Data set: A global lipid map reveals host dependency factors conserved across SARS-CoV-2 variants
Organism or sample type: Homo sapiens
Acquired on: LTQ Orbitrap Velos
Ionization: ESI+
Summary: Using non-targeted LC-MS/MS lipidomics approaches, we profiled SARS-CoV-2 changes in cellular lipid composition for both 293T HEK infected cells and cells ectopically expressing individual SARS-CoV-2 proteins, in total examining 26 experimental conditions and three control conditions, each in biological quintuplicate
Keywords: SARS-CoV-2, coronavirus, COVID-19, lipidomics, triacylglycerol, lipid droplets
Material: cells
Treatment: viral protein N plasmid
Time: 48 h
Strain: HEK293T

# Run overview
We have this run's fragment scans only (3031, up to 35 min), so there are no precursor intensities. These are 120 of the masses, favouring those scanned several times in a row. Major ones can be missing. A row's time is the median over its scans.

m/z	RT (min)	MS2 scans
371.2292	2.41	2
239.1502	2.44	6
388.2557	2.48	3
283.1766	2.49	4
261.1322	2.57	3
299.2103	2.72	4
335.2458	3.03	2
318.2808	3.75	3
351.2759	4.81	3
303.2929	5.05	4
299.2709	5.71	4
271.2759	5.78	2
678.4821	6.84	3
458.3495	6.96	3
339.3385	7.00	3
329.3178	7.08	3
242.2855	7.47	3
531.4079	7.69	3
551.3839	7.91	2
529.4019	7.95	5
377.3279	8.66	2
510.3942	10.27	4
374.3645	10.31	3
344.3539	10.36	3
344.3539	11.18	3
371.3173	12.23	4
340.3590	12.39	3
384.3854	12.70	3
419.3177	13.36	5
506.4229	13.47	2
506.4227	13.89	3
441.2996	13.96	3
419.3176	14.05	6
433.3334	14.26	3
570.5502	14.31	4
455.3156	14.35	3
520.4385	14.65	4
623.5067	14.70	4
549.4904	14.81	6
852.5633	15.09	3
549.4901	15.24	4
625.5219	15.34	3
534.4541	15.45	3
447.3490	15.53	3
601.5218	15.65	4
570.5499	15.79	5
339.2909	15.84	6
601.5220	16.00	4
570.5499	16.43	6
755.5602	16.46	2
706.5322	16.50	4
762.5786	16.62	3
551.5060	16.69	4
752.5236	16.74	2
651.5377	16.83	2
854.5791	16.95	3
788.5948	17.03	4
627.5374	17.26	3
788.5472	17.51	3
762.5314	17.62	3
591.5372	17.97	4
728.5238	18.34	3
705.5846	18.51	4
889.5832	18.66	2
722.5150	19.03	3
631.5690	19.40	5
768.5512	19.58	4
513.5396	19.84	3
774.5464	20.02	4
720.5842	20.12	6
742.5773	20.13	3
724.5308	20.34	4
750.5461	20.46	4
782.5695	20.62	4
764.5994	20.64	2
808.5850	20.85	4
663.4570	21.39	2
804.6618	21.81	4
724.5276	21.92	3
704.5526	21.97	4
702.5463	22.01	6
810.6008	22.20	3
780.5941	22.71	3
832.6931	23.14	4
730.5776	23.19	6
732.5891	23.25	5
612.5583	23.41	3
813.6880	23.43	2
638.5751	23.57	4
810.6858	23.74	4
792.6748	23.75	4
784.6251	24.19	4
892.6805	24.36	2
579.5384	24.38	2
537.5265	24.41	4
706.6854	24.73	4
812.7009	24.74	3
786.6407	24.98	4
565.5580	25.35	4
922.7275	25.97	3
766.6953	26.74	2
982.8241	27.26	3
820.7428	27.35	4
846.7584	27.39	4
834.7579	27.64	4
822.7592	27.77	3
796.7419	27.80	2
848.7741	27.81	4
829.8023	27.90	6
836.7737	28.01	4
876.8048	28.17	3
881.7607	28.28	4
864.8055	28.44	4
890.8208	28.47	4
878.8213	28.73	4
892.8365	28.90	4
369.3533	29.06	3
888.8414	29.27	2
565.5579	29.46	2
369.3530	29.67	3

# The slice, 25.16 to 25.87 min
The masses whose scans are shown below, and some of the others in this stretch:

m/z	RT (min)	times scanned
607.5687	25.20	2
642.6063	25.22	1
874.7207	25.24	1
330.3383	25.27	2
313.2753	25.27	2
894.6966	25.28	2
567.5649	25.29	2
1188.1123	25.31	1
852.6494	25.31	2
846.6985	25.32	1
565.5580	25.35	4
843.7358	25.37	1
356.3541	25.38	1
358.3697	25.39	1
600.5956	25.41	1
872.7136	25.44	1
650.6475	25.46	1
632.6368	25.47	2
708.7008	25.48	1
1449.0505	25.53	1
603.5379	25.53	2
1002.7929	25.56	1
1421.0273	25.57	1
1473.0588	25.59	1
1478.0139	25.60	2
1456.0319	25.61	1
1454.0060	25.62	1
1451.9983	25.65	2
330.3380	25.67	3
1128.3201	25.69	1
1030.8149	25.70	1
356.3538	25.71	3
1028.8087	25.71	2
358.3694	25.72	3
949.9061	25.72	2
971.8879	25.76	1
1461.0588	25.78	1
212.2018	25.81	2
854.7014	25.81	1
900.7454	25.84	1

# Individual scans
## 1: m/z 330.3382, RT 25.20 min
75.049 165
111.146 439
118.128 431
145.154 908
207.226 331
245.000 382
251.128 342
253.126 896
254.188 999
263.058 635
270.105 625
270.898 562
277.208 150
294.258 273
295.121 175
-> Ion formula probably C20H44NO2+. Much of the strong signal is not assigned to this ion.

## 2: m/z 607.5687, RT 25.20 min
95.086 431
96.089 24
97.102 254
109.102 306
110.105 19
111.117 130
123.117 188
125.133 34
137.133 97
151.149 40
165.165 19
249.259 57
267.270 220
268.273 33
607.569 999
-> Ion formula C39H75O4+; adduct and structure open.
Assigned peaks: m/z 95.086 C7H11+; m/z 97.102 C7H13+; m/z 109.102 C8H13+; m/z 111.117 C8H15+; m/z 123.117 C9H15+; m/z 125.133 C9H17+; m/z 137.133 C10H17+; m/z 151.149 C11H19+; m/z 165.165 C12H21+; m/z 249.259 C18H33+; m/z 267.270 C18H35O+; m/z 607.569 precursor

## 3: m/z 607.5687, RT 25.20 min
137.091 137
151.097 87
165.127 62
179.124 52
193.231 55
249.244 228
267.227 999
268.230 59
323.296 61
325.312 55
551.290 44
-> Ion formula probably C39H75O4+. Much of the strong signal is not assigned to this ion.

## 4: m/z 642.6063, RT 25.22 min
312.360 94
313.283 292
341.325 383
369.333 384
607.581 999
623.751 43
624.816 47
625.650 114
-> Ion formula C39H80NO5+; adduct and structure open. Much of the strong signal is not assigned to this ion.

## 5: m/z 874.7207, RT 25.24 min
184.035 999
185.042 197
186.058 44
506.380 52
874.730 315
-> Ion formula probably C50H99NO8P+. What was isolated is the M+2 isotope of that ion.

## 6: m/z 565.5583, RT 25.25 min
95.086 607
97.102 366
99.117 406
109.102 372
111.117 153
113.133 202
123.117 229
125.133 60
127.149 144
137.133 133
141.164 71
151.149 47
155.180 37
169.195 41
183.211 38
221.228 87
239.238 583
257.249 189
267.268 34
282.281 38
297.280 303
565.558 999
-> Ion formula probably C37H73O3+. Another ion of the same compound would help confirm this.
Assigned peaks: m/z 95.086 C7H11+; m/z 97.102 C7H13+; m/z 99.117 C7H15+; m/z 109.102 C8H13+; m/z 111.117 C8H15+; m/z 113.133 C8H17+; m/z 123.117 C9H15+; m/z 125.133 C9H17+; m/z 127.149 C9H19+; m/z 137.133 C10H17+; m/z 141.164 C10H21+; m/z 151.149 C11H19+; m/z 155.180 C11H23+; m/z 169.195 C12H25+; m/z 183.211 C13H27+; m/z 221.228 C16H29+; m/z 239.238 C16H31O+; m/z 257.249 C16H33O2+; m/z 297.280 C19H37O2+; m/z 565.558 precursor

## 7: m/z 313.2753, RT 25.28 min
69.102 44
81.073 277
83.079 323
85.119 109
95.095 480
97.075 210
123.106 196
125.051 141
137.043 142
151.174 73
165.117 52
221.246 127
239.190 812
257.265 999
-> Ion formula C19H37O3+; adduct and structure open. A better scan would help confirm this. Much of the strong signal is not assigned to this ion.

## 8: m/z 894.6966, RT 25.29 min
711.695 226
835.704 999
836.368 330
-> Ion formula probably C50H98NNaO8P+. Another ion of the same compound would help confirm this.

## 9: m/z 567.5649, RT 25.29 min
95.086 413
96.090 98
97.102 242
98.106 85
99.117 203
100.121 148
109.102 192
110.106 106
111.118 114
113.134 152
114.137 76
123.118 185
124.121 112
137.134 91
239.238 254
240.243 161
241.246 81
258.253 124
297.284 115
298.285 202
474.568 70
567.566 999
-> Small ions: 113.134 C8H17+, 111.118 C8H15+, 109.102 C8H13+, 99.117 C7H15+, 97.102 C7H13+, 95.086 C7H11+. Formula: undetermined. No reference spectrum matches.

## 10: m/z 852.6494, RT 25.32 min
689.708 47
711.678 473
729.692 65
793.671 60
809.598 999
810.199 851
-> Ion formula C47H92NNaO8P+; adduct and structure open. A better scan would help confirm this.

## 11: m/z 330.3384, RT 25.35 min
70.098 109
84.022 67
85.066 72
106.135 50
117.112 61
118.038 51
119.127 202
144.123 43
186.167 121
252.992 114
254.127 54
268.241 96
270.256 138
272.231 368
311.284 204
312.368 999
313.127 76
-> Ion formula probably C20H44NO2+. Much of the strong signal is not assigned to this ion.

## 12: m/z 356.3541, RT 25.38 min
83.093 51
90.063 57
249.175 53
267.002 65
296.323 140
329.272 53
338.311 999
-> Ion formula C22H46NO2+; adduct and structure open. Much of the strong signal is not assigned to this ion.

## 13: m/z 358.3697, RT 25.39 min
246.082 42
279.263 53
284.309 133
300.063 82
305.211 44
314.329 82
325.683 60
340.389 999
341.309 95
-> Ion formula probably C22H48NO2+.

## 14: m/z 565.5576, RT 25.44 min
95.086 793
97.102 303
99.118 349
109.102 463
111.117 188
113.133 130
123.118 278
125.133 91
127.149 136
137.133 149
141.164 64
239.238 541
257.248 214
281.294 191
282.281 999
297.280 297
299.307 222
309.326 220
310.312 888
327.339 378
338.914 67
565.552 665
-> Small ions: 141.164 C10H21+, 137.133 C10H17+, 127.149 C9H19+, 125.133 C9H17+, 123.118 C9H15+, 113.133 C8H17+, 111.117 C8H15+, 109.102 C8H13+, 99.118 C7H15+, 97.102 C7H13+, 95.086 C7H11+. Formula: undetermined. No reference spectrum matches.

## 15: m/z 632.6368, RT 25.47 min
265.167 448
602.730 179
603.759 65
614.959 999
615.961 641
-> Ion formula C42H82NO2+; adduct and structure open. A better scan would help confirm this. Much of the strong signal is not assigned to this ion.

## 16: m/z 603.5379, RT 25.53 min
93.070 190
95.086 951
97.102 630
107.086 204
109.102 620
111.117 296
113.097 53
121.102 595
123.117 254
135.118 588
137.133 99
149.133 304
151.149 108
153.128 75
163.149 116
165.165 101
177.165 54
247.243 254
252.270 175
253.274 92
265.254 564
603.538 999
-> C39H71O4+; most likely C39H72O5 as [M+H-H2O]+. No structure assigned.
Assigned peaks: m/z 93.070 C7H9+; m/z 95.086 C7H11+; m/z 97.102 C7H13+; m/z 107.086 C8H11+; m/z 109.102 C8H13+; m/z 111.117 C8H15+; m/z 113.097 C7H13O+; m/z 121.102 C9H13+; m/z 123.117 C9H15+; m/z 135.118 C10H15+; m/z 137.133 C10H17+; m/z 149.133 C11H17+; m/z 151.149 C11H19+; m/z 153.128 C10H17O+; m/z 163.149 C12H19+; m/z 165.165 C12H21+; m/z 177.165 C13H21+; m/z 247.243 C18H31+; m/z 265.254 C18H33O+; m/z 603.538 precursor

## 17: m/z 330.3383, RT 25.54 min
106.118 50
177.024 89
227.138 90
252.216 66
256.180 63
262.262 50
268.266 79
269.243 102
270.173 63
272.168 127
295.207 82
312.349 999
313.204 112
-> Ion formula probably C20H44NO2+. Much of the strong signal is not assigned to this ion.

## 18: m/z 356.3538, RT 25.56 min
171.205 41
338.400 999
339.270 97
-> Ion formula C22H46NO2+; adduct and structure open. Much of the strong signal is not assigned to this ion.

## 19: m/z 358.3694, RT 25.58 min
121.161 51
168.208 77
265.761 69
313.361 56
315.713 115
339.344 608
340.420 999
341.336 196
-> Ion formula probably C22H48NO2+. Much of the strong signal is not assigned to this ion.

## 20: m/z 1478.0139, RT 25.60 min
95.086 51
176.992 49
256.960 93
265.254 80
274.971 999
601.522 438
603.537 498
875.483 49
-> Tentatively the lipid CL 72:5 (C81H148O17P2, [M+Na]+).
Assigned peaks: m/z 95.086 C7H11+; m/z 176.992 C3H7NaO5P+; m/z 256.960 C3H8NaO8P2+; m/z 265.254 C18H33O+; m/z 274.971 C3H10NaO9P2+

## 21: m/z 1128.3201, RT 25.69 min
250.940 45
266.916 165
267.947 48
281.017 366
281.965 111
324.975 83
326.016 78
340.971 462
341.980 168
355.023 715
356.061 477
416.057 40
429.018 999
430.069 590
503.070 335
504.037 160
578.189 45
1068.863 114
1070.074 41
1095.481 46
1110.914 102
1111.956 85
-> Likely siloxane background ion. A better scan would help confirm this.

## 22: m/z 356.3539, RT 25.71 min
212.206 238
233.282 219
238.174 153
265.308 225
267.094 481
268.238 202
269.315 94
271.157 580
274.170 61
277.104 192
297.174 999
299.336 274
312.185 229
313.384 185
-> Ion formula C22H46NO2+; adduct and structure open. Much of the strong signal is not assigned to this ion.

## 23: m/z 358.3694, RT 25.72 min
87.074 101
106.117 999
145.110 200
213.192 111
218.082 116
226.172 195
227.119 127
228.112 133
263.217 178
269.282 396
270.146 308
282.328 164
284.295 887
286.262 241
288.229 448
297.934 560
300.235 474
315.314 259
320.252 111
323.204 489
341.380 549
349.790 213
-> Ion formula probably C22H48NO2+.

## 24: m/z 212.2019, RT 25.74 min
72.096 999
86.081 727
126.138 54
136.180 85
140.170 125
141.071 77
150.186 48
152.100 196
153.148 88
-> Ion formula probably C13H26NO+. Much of the strong signal is not assigned to this ion.

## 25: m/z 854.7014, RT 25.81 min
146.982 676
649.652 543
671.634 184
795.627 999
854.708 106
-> C48H98NNaO7P+; most likely C48H98NO7P as [M+Na]+. No structure assigned.
Assigned peaks: m/z 146.982 C2H5NaO4P+; m/z 649.652 C43H85O3+; m/z 671.634 C43H84NaO3+; m/z 795.627 C45H89NaO7P+ (loss of C3H9N); m/z 854.708 precursor

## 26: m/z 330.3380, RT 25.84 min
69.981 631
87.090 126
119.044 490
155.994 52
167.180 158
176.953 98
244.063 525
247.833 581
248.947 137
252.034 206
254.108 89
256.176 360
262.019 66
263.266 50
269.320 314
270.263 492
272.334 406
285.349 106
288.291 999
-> Ion formula C20H44NO2+; adduct and structure open. Much of the strong signal is not assigned to this ion.

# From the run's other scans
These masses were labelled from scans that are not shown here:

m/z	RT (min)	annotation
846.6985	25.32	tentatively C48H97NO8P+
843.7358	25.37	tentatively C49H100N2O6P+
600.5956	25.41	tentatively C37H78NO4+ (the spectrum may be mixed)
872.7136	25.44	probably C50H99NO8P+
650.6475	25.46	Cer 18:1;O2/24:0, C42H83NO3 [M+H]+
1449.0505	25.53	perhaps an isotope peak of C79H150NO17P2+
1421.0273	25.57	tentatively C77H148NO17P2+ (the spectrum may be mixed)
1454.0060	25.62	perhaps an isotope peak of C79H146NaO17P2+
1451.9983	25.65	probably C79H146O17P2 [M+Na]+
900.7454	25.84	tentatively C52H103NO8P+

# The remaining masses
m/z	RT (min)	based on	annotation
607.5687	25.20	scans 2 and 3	C39H75O4+
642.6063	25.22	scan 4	probably C39H80NO5+ (the spectrum may be mixed)
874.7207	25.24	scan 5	perhaps an isotope peak of C50H99NO8P+
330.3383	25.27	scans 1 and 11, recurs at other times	tentatively C20H44NO2+ (the spectrum may be mixed) (perhaps background, or a peak's tail)
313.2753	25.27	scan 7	probably C19H37O3+ (the spectrum may be mixed)
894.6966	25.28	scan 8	tentatively C50H98NNaO8P+
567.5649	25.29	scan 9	unknown
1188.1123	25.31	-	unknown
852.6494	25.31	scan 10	probably C47H92NNaO8P+
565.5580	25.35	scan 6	tentatively C37H73O3+
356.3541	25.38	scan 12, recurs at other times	probably C22H46NO2+ (the spectrum may be mixed) (perhaps background, or a peak's tail)
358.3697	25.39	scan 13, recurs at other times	tentatively C22H48NO2+ (perhaps background, or a peak's tail)
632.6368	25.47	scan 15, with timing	probably [M+H-H2O]+ of the molecule that gives 650.6475 (Cer 18:1;O2/24:0)
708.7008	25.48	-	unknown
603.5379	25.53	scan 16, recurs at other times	probably C39H72O5 [M+H-H2O]+ (perhaps background, or a peak's tail)
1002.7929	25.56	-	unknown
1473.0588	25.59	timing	probably [M+NH4]+ of the molecule that gives 1478.0139 (tentatively CL 72:5)
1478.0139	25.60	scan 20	tentatively CL 72:5, C81H148O17P2 [M+Na]+
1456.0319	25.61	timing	probably [M+H]+ of the molecule that gives 1478.0139 (tentatively CL 72:5)
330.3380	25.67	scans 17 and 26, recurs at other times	tentatively C20H44NO2+ (the spectrum may be mixed) (perhaps background, or a peak's tail)
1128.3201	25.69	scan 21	probably a siloxane background ion
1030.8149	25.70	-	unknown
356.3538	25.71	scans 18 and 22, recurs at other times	probably C22H46NO2+ (the spectrum may be mixed) (perhaps background, or a peak's tail)
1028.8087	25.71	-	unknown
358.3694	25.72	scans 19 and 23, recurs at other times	tentatively C22H48NO2+ (the spectrum may be mixed) (perhaps background, or a peak's tail)
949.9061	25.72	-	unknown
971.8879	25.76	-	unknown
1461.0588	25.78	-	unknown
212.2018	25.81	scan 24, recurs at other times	tentatively C13H26NO+ (the spectrum may be mixed) (perhaps background, or a peak's tail)
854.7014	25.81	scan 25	probably C48H98NO7P [M+Na]+

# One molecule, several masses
- At 25.46 min, 2 masses probably come from one molecule, Cer 18:1;O2/24:0 (C42H83NO3): 650.6475 [M+H]+ and 632.6368 [M+H-H2O]+.
- At 25.60 min, 3 masses probably come from one molecule, tentatively CL 72:5 (C81H148O17P2): 1478.0139 [M+Na]+, 1456.0319 [M+H]+ and 1473.0588 [M+NH4]+.